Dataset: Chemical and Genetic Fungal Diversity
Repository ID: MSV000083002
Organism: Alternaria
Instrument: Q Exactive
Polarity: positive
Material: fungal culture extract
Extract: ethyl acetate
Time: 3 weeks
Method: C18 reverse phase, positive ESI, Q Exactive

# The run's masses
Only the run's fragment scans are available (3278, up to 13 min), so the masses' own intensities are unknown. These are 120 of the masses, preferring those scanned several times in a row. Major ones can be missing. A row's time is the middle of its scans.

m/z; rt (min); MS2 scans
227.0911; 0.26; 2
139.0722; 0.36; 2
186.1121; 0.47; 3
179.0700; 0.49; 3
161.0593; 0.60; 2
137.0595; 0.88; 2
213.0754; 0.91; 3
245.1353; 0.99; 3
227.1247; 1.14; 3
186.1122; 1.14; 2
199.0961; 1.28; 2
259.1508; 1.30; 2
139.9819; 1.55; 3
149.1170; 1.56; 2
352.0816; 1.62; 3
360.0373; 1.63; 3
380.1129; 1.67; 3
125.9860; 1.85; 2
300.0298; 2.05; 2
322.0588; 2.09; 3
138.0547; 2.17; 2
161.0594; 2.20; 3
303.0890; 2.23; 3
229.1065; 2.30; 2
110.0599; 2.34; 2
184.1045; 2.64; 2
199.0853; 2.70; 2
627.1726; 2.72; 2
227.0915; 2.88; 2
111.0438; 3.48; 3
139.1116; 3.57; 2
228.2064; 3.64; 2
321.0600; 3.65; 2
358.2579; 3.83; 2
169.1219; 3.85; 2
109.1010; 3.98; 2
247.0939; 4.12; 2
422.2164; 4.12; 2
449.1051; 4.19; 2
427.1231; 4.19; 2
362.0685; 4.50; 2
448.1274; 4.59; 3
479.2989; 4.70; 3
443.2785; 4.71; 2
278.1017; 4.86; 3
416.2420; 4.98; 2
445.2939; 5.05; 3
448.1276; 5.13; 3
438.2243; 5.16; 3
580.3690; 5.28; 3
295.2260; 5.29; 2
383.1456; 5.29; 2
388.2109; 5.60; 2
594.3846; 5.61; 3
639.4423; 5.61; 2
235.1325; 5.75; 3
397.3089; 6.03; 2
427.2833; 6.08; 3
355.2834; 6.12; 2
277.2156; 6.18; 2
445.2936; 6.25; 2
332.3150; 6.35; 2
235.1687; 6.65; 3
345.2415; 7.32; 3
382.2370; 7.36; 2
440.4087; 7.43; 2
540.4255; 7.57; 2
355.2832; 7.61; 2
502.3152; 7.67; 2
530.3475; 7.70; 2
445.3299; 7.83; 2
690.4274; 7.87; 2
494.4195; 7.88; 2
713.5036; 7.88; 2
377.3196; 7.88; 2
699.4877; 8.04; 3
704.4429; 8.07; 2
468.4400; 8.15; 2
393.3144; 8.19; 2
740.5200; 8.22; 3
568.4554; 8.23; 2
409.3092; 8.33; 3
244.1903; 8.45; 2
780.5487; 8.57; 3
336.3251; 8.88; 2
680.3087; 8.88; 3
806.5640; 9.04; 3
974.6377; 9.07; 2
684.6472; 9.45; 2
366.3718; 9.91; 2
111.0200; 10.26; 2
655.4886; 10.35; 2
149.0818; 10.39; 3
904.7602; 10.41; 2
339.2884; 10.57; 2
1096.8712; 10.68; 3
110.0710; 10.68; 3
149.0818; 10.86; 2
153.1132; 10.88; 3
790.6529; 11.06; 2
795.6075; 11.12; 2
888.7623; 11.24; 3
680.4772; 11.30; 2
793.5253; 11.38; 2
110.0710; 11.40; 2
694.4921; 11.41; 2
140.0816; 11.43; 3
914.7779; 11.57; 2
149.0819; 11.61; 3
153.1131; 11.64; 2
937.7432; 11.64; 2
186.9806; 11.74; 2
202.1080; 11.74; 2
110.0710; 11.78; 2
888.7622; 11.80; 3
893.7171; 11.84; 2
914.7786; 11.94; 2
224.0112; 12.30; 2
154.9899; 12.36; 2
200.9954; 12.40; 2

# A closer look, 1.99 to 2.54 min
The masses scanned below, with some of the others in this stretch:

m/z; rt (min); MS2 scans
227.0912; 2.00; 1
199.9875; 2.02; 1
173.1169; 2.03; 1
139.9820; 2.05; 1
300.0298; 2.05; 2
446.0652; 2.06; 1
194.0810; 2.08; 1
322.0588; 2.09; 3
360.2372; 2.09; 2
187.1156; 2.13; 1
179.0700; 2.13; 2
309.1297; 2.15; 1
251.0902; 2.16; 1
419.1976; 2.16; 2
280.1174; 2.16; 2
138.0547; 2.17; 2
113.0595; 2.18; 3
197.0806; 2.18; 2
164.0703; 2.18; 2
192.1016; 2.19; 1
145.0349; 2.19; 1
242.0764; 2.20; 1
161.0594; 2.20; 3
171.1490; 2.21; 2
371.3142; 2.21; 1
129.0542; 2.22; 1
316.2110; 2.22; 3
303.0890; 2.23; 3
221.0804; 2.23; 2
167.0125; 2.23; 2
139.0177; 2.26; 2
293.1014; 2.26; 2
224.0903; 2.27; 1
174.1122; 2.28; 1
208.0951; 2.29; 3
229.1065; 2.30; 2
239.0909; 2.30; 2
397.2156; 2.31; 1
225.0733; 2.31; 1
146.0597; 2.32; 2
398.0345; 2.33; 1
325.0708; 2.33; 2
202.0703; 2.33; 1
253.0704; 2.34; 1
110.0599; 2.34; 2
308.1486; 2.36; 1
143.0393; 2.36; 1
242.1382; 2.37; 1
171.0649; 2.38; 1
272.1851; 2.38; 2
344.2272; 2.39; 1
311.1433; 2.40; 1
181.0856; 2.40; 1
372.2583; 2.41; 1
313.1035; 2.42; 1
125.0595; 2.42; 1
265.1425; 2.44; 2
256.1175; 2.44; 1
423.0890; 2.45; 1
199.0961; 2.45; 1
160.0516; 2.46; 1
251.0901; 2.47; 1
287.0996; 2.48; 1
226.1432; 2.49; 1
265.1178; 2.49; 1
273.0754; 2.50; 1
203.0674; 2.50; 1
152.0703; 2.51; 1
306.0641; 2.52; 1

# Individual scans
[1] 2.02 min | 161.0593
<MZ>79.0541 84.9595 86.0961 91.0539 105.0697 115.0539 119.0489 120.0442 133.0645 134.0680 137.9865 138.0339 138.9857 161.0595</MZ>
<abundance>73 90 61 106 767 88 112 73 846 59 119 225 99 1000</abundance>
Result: Composition C10H9O2+; not identified further. Confidence 1.00.
Fragment ions:
161.0595: C10H9O2+ precursor
133.0645: C9H9O+ loss of CO
119.0489: C8H7O+ loss of C2H2O
115.0539: C9H7+ loss of CH2O2
105.0697: C8H9+ loss of C2O2
91.0539: C7H7+ loss of C3H2O2
79.0541: C6H7+ loss of C4H2O2

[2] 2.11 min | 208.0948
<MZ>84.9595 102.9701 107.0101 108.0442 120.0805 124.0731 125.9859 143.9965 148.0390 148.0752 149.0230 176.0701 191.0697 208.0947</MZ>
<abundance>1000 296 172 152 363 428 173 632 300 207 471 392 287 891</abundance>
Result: Best ion formula, uncertain: C9H15NNaO3+. The call may need more than this one scan.

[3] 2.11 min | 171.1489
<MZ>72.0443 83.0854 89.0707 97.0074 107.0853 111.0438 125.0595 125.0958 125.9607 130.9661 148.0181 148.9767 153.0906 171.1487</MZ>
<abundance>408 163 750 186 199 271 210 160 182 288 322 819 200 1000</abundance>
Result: Likely formula C9H18N2O ([M+H]+, ion C9H19N2O+).

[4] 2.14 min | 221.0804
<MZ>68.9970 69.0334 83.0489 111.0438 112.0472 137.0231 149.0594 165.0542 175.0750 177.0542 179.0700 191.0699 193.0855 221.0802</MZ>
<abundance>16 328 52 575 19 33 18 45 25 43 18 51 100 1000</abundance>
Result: Composition C12H13O4+; not identified further. Confidence 0.99.
Fragment ions:
221.0802: C12H13O4+ precursor
193.0855: C11H13O3+ loss of CO
191.0699: C11H11O3+ loss of CH2O
177.0542: C10H9O3+ loss of C2H4O
175.0750: C11H11O2+ loss of CH2O2
165.0542: C9H9O3+ loss of C3H4O
137.0231: C7H5O3+ loss of C5H8O
111.0438: C6H7O2+
83.0489: C5H7O+
69.0334: C4H5O+

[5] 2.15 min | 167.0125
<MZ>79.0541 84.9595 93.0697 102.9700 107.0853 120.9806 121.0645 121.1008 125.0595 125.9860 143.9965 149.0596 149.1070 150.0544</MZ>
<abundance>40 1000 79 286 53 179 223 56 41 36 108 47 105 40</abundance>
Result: Probably not a sample metabolite as such: calcium adduct ion, CaC5H7N2O2+. A better scan would help confirm this. Confidence 0.87.

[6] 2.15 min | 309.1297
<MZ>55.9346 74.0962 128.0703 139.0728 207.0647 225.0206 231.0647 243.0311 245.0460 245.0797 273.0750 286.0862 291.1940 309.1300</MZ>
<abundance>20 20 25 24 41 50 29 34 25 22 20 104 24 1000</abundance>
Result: Composition C14H22NaO6+; not identified further. A better scan would help confirm this.

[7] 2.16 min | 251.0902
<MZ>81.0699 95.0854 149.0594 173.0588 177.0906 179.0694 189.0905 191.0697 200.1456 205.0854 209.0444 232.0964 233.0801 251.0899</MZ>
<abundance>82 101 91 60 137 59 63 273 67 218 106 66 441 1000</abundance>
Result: Best structure, with high confidence: Citrinin, CC1=C2C(=COC(C)C2C)C(=O)C(C(=O)O)=C1O (C13H14O5, [M+H]+). Confidence 1.00.
Ranked candidates for C13H14O5 [M+H]+:
100% Citrinin, CC1=C2C(=COC(C)C2C)C(=O)C(C(=O)O)=C1O
0% none of these
Fragment ions:
251.0899: C13H15O5+ precursor
233.0801: C13H13O4+ loss of H2O
209.0444: C10H9O5+ loss of C3H6
205.0854: C12H13O3+ loss of CH2O2
191.0697: C11H11O3+ loss of C2H4O2
189.0905: C12H13O2+ loss of CH2O3
179.0694: C10H11O3+ loss of C3H4O2
177.0906: C11H13O2+ loss of C2H2O3
173.0588: C11H9O2+ loss of C2H6O3
149.0594: C9H9O2+
95.0854: C7H11+
81.0699: C6H9+

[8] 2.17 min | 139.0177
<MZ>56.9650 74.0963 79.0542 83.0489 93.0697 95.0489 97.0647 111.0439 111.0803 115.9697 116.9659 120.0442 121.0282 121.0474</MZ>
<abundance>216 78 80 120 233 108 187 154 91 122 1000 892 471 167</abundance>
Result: No annotation.

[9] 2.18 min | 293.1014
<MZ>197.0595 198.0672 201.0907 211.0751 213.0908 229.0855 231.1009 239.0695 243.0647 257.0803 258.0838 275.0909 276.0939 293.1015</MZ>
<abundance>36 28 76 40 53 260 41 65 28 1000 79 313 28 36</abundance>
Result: [M+H]+, C15H16O6, COc1cc(O)c2c(c1)C1=CC(O)C(O)CC1(C)OC2=O, Altenuene [level 2]. Class: Organoheterocyclic compounds / Benzopyrans.
Fragment ions:
293.1015: C15H17O6+ precursor
275.0909: C15H15O5+ loss of H2O
257.0803: C15H13O4+ loss of 2 H2O
239.0695: C15H11O3+ loss of 3 H2O
231.1009: C14H15O3+ loss of CH2O3
229.0855: C14H13O3+ loss of CH2O2 + H2O
213.0908: C14H13O2+ loss of CH4O4
211.0751: C14H11O2+
201.0907: C13H13O2+ loss of C2H4O4
197.0595: C13H9O2+

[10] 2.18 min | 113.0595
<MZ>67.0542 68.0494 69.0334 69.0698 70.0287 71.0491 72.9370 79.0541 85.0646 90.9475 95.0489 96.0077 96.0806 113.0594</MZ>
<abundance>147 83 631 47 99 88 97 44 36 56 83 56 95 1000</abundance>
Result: Composition C6H9O2+; not identified further. Confidence 1.00.
Ranked candidates for C6H10O3 [M+H-H2O]+:
14% (Hydroxyethyl)methacrylate, C=C(C)C(=O)OCCO
86% none of these
Fragment ions:
113.0594: C6H9O2+ precursor
95.0489: C6H7O+ loss of H2O
85.0646: C5H9O+ loss of CO
71.0491: C4H7O+ loss of C2H2O
69.0698: C5H9+ loss of CO2
69.0334: C4H5O+ loss of C2H4O
67.0542: C5H7+ loss of CH2O2

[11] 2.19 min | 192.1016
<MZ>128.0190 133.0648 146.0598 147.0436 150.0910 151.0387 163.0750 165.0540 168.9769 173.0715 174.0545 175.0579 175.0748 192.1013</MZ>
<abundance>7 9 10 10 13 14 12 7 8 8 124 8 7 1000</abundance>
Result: Composition C11H14NO2+; not identified further. A better scan would help confirm this.

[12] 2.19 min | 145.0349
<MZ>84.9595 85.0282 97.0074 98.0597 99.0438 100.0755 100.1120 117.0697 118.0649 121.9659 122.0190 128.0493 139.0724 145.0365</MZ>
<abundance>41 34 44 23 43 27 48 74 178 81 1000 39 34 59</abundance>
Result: Unknown.

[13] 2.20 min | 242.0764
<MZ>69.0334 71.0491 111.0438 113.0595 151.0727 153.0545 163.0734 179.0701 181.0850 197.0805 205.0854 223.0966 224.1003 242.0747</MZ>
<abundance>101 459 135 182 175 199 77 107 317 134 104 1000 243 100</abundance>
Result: Low-mass fragments fit 113.0595 C6H9O2+, 111.0438 C6H7O2+, 71.0491 C4H7O+, 69.0334 C4H5O+.

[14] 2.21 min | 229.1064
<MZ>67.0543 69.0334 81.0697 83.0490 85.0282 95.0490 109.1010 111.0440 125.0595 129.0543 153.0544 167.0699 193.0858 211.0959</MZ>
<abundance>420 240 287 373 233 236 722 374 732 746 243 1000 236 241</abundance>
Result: Ion C11H17O5+; neutral C11H16O5, RDBE 4; structure open.
Fragment ions:
211.0959: C11H15O4+ loss of H2O
193.0858: C11H13O3+ loss of 2 H2O
167.0699: C9H11O3+ loss of C2H6O2
153.0544: C8H9O3+ loss of C3H8O2
129.0543: C6H9O3+
125.0595: C7H9O2+
111.0440: C6H7O2+
109.1010: C8H13+
95.0490: C6H7O+
85.0282: C4H5O2+
83.0490: C5H7O+
81.0697: C6H9+
69.0334: C4H5O+
67.0543: C5H7+

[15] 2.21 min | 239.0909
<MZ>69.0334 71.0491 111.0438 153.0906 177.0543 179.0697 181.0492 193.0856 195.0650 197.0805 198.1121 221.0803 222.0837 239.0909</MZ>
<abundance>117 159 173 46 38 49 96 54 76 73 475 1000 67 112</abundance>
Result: Likely formula C12H14O5 ([M+H]+, ion C12H15O5+). Confidence 0.96.
Ranked candidates for C12H14O5 [M+H]+:
20% Radicinol, CC=Cc1cc2c(c(=O)o1)C(O)C(O)C(C)O2
13% CC=Cc1cc2c(c(=O)o1)C(O)C(C(C)O)O2
67% none of these
Fragment ions:
239.0909: C12H15O5+ precursor
221.0803: C12H13O4+ loss of H2O
197.0805: C10H13O4+ loss of C2H2O
195.0650: C10H11O4+ loss of C2H4O
193.0856: C11H13O3+ loss of CH2O2
181.0492: C9H9O4+ loss of C3H6O
179.0697: C10H11O3+ loss of C2H4O2
153.0906: C9H13O2+ loss of C3H2O3
111.0438: C6H7O2+
71.0491: C4H7O+
69.0334: C4H5O+

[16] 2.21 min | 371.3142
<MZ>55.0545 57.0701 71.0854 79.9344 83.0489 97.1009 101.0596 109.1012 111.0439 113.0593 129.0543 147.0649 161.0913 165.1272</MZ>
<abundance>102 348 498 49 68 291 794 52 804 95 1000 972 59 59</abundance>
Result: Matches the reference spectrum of Di(2-ethylhexyl) adipate. Formula C22H42O4, ion [M+H]+, structure C(CCCC(=O)OCC(CC)CCCC)C(=O)OCC(CC)CCCC. Compound class: Lipids and lipid-like molecules / Fatty Acyls.
Fragment ions:
147.0649: C6H11O4+
129.0543: C6H9O3+
111.0439: C6H7O2+
101.0596: C5H9O2+
83.0489: C5H7O+
71.0854: C5H11+
57.0701: C4H9+
55.0545: C4H7+

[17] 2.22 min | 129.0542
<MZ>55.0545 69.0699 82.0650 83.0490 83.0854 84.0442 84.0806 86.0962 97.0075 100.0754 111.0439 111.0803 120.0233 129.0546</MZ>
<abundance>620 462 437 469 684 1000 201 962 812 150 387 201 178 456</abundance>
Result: Losses from the precursor: H2O to 111.0439, CH2O2 to 83.0490, C2H2O3 to 55.0545. Low-mass fragments fit 111.0439 C6H7O2+, 84.0442 C4H6NO+, 83.0490 C5H7O+, 69.0699 C5H9+, 55.0545 C4H7+. Often a marker: 84.0442 (glutamate or glutamine fragment); isomers are possible.

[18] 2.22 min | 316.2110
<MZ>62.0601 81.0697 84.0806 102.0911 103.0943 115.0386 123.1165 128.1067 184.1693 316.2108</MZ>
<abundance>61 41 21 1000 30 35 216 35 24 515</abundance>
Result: Likely formula C16H29NO5 ([M+H]+, ion C16H30NO5+). Confidence 0.92. Likely class: Fatty Acyls.
Ranked candidates for C16H29NO5 [M+H]+:
11% COC(=O)CCC(=O)OCCN1C(C)(C)CC(O)CC1(C)C
3% CC1(C)CC(OC(=O)CCCC(=O)O)CC(C)(C)N1CCO (in silico)
3% COC(=O)CCC(=O)OC1CC(C)(C)N(CCO)C(C)(C)C1 (in silico)
83% none of these
Fragment ions:
316.2108: C16H30NO5+ precursor
123.1165: C9H15+
102.0911: C5H12NO+
81.0697: C6H9+
62.0601: C2H8NO+

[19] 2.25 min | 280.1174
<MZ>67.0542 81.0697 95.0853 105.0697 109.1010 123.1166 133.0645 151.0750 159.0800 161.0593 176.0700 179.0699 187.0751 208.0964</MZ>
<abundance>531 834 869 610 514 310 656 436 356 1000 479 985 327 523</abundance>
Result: Likely formula C14H17NO5 ([M+H]+, ion C14H18NO5+). Confidence 0.77.
Ranked candidates for C14H17NO5 [M+H]+:
43% C=C1C(O)C2(C(=O)N1OC)C(=CCC)C=CC(=O)C2O
7% CCC=C1C=CC(=O)C(O)C12C(=O)N(OC)C1(C)OC21
50% none of these
Fragment ions:
208.0964: C11H14NO3+ loss of C3H4O2
187.0751: C12H11O2+ loss of C2H7NO3
179.0699: C10H11O3+
176.0700: C10H10NO2+
161.0593: C10H9O2+
159.0800: C11H11O+
151.0750: C9H11O2+
133.0645: C9H9O+
123.1166: C9H15+
109.1010: C8H13+
105.0697: C8H9+
95.0853: C7H11+
81.0697: C6H9+
67.0542: C5H7+

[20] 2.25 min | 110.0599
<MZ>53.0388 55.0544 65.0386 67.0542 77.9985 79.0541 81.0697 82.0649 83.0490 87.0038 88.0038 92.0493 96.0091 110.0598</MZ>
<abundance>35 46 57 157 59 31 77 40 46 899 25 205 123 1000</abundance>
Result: Likely formula C6H7NO ([M+H]+, ion C6H8NO+).

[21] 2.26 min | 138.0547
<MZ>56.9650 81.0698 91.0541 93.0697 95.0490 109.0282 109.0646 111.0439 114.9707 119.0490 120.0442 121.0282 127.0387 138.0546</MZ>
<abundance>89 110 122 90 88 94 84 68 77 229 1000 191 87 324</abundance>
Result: Composition C7H8NO2+; not identified further. Confidence 1.00.
Fragment ions:
138.0546: C7H8NO2+ precursor
121.0282: C7H5O2+ loss of NH3
120.0442: C7H6NO+ loss of H2O
111.0439: C6H7O2+ loss of HCN
109.0282: C6H5O2+ loss of CH3N
95.0490: C6H7O+ loss of HNCO

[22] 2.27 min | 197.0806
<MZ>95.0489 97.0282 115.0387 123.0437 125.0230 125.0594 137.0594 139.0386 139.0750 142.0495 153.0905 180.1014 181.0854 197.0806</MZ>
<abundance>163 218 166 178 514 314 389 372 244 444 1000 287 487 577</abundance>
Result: Composition C10H13O4+; not identified further. Confidence 0.99.
Fragment ions:
197.0806: C10H13O4+ precursor
153.0905: C9H13O2+ loss of CO2
139.0750: C8H11O2+ loss of C2H2O2
139.0386: C7H7O3+ loss of C3H6O
137.0594: C8H9O2+ loss of C2H4O2
125.0594: C7H9O2+ loss of C3H4O2
125.0230: C6H5O3+ loss of C4H8O
123.0437: C7H7O2+ loss of C3H6O2
115.0387: C5H7O3+ loss of C5H6O
97.0282: C5H5O2+
95.0489: C6H7O+

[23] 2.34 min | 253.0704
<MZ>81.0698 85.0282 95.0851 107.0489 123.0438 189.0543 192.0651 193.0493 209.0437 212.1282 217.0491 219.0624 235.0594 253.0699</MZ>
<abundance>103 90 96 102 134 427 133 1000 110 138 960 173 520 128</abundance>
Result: Likely formula C12H12O6 ([M+H]+, ion C12H13O6+). Confidence 0.97.
Ranked candidates for C12H12O6 [M+H]+:
12% CC1(O)CC(=O)c2c(CC(=O)O)cc(O)cc2O1 (in silico)
88% none of these
Fragment ions:
253.0699: C12H13O6+ precursor
235.0594: C12H11O5+ loss of H2O
217.0491: C12H9O4+ loss of 2 H2O
209.0437: C10H9O5+ loss of C2H4O
193.0493: C10H9O4+ loss of C2H4O2
189.0543: C11H9O3+ loss of CH2O2 + H2O
123.0438: C7H7O2+
107.0489: C7H7O+
85.0282: C4H5O2+
81.0698: C6H9+

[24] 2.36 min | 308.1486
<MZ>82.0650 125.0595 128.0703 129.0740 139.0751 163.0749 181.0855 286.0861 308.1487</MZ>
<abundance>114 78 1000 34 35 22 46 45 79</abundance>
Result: Composition C16H22NO5+; not identified further. Confidence 0.99.
Fragment ions:
308.1487: C16H22NO5+ precursor
181.0855: C10H13O3+
128.0703: C6H10NO2+
125.0595: C7H9O2+
82.0650: C5H8N+

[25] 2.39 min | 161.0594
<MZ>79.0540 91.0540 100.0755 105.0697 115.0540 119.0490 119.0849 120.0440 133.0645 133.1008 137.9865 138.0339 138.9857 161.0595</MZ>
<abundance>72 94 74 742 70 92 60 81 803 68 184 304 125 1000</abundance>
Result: Composition C10H9O2+; not identified further. Confidence 1.00.
Fragment ions:
161.0595: C10H9O2+ precursor
133.0645: C9H9O+ loss of CO
119.0490: C8H7O+ loss of C2H2O
115.0540: C9H7+ loss of CH2O2
105.0697: C8H9+ loss of C2O2
91.0540: C7H7+ loss of C3H2O2
79.0540: C6H7+ loss of C4H2O2

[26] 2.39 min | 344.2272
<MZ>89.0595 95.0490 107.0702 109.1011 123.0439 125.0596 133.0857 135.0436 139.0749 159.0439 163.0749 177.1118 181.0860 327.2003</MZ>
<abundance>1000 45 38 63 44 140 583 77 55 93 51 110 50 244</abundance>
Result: Best structure, with high confidence: heptaethylene glycol, OCCOCCOCCOCCOCCOCCOCCO (C14H30O8, [M+NH4]+). Confidence 0.93. Likely class: Organooxygen compounds.
Ranked candidates for C14H30O8 [M+NH4]+:
93% heptaethylene glycol, OCCOCCOCCOCCOCCOCCOCCO
7% none of these
Fragment ions:
327.2003: C14H31O8+ loss of NH3
181.0860: C10H13O3+
177.1118: C8H17O4+
163.0749: C10H11O2+
139.0749: C8H11O2+
135.0436: C8H7O2+
133.0857: C6H13O3+
125.0596: C7H9O2+
123.0439: C7H7O2+
109.1011: C8H13+
95.0490: C6H7O+
89.0595: C4H9O2+

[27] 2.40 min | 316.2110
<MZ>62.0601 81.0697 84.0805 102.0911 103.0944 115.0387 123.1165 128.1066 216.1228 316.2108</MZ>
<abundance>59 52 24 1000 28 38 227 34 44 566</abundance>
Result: Likely formula C16H29NO5 ([M+H]+, ion C16H30NO5+). Confidence 0.91. Likely class: Fatty Acyls.
Ranked candidates for C16H29NO5 [M+H]+:
11% COC(=O)CCC(=O)OCCN1C(C)(C)CC(O)CC1(C)C
3% CC1(C)CC(OC(=O)CCCC(=O)O)CC(C)(C)N1CCO (in silico)
3% COC(=O)CCC(=O)OC1CC(C)(C)N(CCO)C(C)(C)C1 (in silico)
83% none of these
Fragment ions:
316.2108: C16H30NO5+ precursor
216.1228: C10H18NO4+
123.1165: C9H15+
102.0911: C5H12NO+
81.0697: C6H9+
62.0601: C2H8NO+

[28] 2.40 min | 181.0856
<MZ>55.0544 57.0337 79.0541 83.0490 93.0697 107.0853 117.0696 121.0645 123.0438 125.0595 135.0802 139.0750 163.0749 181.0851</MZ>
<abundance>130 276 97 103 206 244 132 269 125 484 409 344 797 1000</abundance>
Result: Composition C10H13O3+; not identified further. Confidence 1.00.
Fragment ions:
181.0851: C10H13O3+ precursor
163.0749: C10H11O2+ loss of H2O
139.0750: C8H11O2+ loss of C2H2O
135.0802: C9H11O+ loss of CH2O2
125.0595: C7H9O2+ loss of C3H4O
123.0438: C7H7O2+ loss of C3H6O
121.0645: C8H9O+ loss of C2H4O2
117.0696: C9H9+ loss of CH2O2 + H2O
107.0853: C8H11+ loss of C2H2O3
93.0697: C7H9+ loss of C3H4O3
83.0490: C5H7O+ loss of C5H6O2
79.0541: C6H7+
57.0337: C3H5O+
55.0544: C4H7+

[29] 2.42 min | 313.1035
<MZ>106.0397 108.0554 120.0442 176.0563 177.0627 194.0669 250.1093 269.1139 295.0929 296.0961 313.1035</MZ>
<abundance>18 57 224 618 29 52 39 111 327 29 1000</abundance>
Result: Level 2: Pteroic acid | C14H12N6O3 | [M+H]+ | Nc1nc(=O)c2nc(CNc3ccc(C(=O)O)cc3)cnc2[nH]1. Compound class: Organoheterocyclic compounds > Pteridines and derivatives.
Fragment ions:
313.1035: C14H13N6O3+ precursor
295.0929: C14H11N6O2+ loss of H2O
269.1139: C13H13N6O+ loss of CO2
194.0669: C7H8N5O2+
176.0563: C7H6N5O+
120.0442: C7H6NO+
108.0554: C5H6N3+
106.0397: C5H4N3+

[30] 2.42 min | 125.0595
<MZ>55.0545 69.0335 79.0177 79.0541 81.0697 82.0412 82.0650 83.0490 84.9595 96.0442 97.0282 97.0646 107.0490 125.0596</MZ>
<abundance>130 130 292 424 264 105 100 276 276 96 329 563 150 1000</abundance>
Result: The ion is best explained as C7H9O2+.
Fragment ions:
125.0596: C7H9O2+ precursor
107.0490: C7H7O+ loss of H2O
97.0646: C6H9O+ loss of CO
97.0282: C5H5O2+ loss of C2H4
83.0490: C5H7O+ loss of C2H2O
81.0697: C6H9+ loss of CO2
79.0541: C6H7+ loss of CH2O2
79.0177: C5H3O+ loss of C2H6O
69.0335: C4H5O+ loss of C3H4O
55.0545: C4H7+ loss of C3H2O2

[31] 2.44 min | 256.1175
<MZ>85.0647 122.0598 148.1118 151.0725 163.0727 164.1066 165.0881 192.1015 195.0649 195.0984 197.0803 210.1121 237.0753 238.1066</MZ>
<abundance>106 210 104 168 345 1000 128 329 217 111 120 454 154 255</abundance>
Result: Likely formula C12H17NO5 ([M+H]+, ion C12H18NO5+). Confidence 0.92.
Fragment ions:
238.1066: C12H16NO4+ loss of H2O
210.1121: C11H16NO3+ loss of CH2O2
197.0803: C10H13O4+ loss of C2H5NO
195.0649: C10H11O4+ loss of C2H7NO
192.1015: C11H14NO2+ loss of CH2O2 + H2O
164.1066: C10H14NO+ loss of C2H4O4
148.1118: C10H14N+
122.0598: C7H8NO+
85.0647: C5H9O+

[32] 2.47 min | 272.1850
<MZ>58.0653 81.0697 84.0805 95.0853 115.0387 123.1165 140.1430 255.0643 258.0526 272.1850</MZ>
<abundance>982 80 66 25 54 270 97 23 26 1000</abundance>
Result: Likely formula C14H25NO4 ([M+H]+, ion C14H26NO4+). Confidence 0.97. Likely class: Fatty Acyls.
Ranked candidates for C14H25NO4 [M+H]+:
25% COC(=O)CCC(=O)OC1CC(C)(C)NC(C)(C)C1
23% CC1(C)CC(OC(=O)CCCC(=O)O)CC(C)(C)N1
4% CC(CC(=O)OC1CC(C)(C)NC(C)(C)C1)C(=O)O
48% none of these
Fragment ions:
272.1850: C14H26NO4+ precursor
140.1430: C9H18N+
123.1165: C9H15+
115.0387: C5H7O3+
84.0805: C5H10N+
81.0697: C6H9+
58.0653: C3H8N+

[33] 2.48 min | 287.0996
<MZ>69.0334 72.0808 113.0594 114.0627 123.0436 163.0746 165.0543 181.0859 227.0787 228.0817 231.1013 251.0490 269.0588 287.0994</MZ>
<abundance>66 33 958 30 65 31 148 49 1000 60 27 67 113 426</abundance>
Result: Best ion formula, uncertain: C13H16N2NaO4+. Confidence 0.59.
Fragment ions:
287.0994: C13H16N2NaO4+ precursor
227.0787: C11H12N2NaO2+ loss of C2H4O2
181.0859: C10H13O3+
165.0543: C9H9O3+
123.0436: C7H7O2+
113.0594: C6H9O2+
69.0334: C4H5O+

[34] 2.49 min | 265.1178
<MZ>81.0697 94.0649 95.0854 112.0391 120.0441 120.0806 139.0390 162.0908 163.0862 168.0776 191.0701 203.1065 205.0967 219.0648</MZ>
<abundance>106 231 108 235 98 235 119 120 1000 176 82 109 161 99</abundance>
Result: Best ion formula, uncertain: C13H17N2O4+. Confidence 0.70.
Fragment ions:
219.0648: C12H11O4+ loss of CH6N2
205.0967: C11H13N2O2+ loss of C2H4O2
191.0701: C11H11O3+ loss of C2H6N2O
168.0776: C9H12O3+•
163.0862: C9H11N2O+
162.0908: C10H12NO+
139.0390: C7H7O3+
120.0806: C8H10N+
120.0441: C7H6NO+
112.0391: C5H6NO2+
95.0854: C7H11+
94.0649: C6H8N+
81.0697: C6H9+

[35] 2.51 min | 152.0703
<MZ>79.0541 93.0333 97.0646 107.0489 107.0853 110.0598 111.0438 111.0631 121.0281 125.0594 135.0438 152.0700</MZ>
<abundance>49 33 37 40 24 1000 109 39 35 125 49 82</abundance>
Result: Composition C8H10NO2+; not identified further. Confidence 1.00.
Fragment ions:
152.0700: C8H10NO2+ precursor
135.0438: C8H7O2+ loss of NH3
125.0594: C7H9O2+ loss of HCN
111.0438: C6H7O2+ loss of C2H3N
110.0598: C6H8NO+ loss of C2H2O
79.0541: C6H7+ loss of C2H3NO2

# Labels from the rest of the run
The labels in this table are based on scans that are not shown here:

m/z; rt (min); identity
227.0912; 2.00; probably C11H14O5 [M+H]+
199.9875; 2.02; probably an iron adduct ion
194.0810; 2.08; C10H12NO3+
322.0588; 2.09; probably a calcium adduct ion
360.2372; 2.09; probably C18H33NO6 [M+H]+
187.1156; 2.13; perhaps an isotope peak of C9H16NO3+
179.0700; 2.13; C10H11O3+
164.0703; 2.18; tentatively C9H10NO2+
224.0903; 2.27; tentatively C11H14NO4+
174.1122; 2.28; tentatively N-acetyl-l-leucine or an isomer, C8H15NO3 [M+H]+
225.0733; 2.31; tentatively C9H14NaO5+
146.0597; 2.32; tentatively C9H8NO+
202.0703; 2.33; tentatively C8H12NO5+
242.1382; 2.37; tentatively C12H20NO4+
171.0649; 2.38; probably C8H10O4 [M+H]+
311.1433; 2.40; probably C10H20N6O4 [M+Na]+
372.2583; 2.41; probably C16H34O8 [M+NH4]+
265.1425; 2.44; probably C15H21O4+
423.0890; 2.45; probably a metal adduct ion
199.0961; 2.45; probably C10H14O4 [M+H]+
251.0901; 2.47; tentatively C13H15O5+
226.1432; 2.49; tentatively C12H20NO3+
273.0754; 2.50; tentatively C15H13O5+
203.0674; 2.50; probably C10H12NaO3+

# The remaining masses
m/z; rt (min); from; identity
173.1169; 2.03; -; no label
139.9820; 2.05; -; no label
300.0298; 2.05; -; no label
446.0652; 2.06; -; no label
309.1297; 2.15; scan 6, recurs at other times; probably C14H22NaO6+ (perhaps background, or a peak's tail)
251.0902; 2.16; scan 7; Citrinin, C13H14O5 [M+H]+
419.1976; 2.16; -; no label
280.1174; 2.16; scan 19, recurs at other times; probably C14H17NO5 [M+H]+ (perhaps background, or a peak's tail)
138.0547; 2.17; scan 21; C7H8NO2+
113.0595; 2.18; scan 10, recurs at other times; C6H9O2+ (perhaps background, or a peak's tail)
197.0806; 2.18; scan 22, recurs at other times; C10H13O4+ (perhaps background, or a peak's tail)
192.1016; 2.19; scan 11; probably C11H14NO2+
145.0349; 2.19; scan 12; no label
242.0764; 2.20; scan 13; no label
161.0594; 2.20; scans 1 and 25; C10H9O2+
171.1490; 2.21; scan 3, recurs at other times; probably C9H18N2O [M+H]+ (perhaps background, or a peak's tail)
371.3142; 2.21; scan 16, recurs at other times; putatively Di(2-ethylhexyl) adipate, C22H42O4 [M+H]+, usually a lab contaminant (perhaps background, or a peak's tail)
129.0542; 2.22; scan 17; no label
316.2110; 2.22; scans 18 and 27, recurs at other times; probably C16H29NO5 [M+H]+ (perhaps background, or a peak's tail)
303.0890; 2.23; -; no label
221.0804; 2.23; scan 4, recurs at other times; C12H13O4+ (perhaps background, or a peak's tail)
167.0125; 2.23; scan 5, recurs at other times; probably a calcium adduct ion (perhaps background, or a peak's tail)
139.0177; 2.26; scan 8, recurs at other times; no label (perhaps background, or a peak's tail)
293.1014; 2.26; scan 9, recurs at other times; putatively Altenuene, C15H16O6 [M+H]+ (perhaps background, or a peak's tail)
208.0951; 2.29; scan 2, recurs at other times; tentatively C9H15NNaO3+ (perhaps background, or a peak's tail)
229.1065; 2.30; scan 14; C11H17O5+
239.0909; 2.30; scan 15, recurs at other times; probably C12H14O5 [M+H]+ (perhaps background, or a peak's tail)
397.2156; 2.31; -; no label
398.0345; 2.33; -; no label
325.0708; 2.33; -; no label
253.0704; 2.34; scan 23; probably C12H12O6 [M+H]+
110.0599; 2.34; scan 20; probably C6H7NO [M+H]+
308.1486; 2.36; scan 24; C16H22NO5+
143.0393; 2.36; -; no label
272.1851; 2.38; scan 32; probably C14H25NO4 [M+H]+
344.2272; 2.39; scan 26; heptaethylene glycol, C14H30O8 [M+NH4]+, usually a lab contaminant
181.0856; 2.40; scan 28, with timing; probably [M+H-H2O]+ of the molecule that gives 199.0961 (C10H14O4)
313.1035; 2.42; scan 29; putatively Pteroic acid, C14H12N6O3 [M+H]+
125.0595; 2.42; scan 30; C7H9O2+
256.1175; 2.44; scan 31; probably C12H17NO5 [M+H]+
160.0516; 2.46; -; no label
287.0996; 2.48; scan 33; tentatively C13H16N2NaO4+
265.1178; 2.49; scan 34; tentatively C13H17N2O4+
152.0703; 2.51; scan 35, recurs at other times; C8H10NO2+ (perhaps background, or a peak's tail)
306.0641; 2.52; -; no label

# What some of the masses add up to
- At 2.45 min, 2 masses probably come from one molecule, C10H14O4: 199.0961 [M+H]+ and 181.0856 [M+H-H2O]+.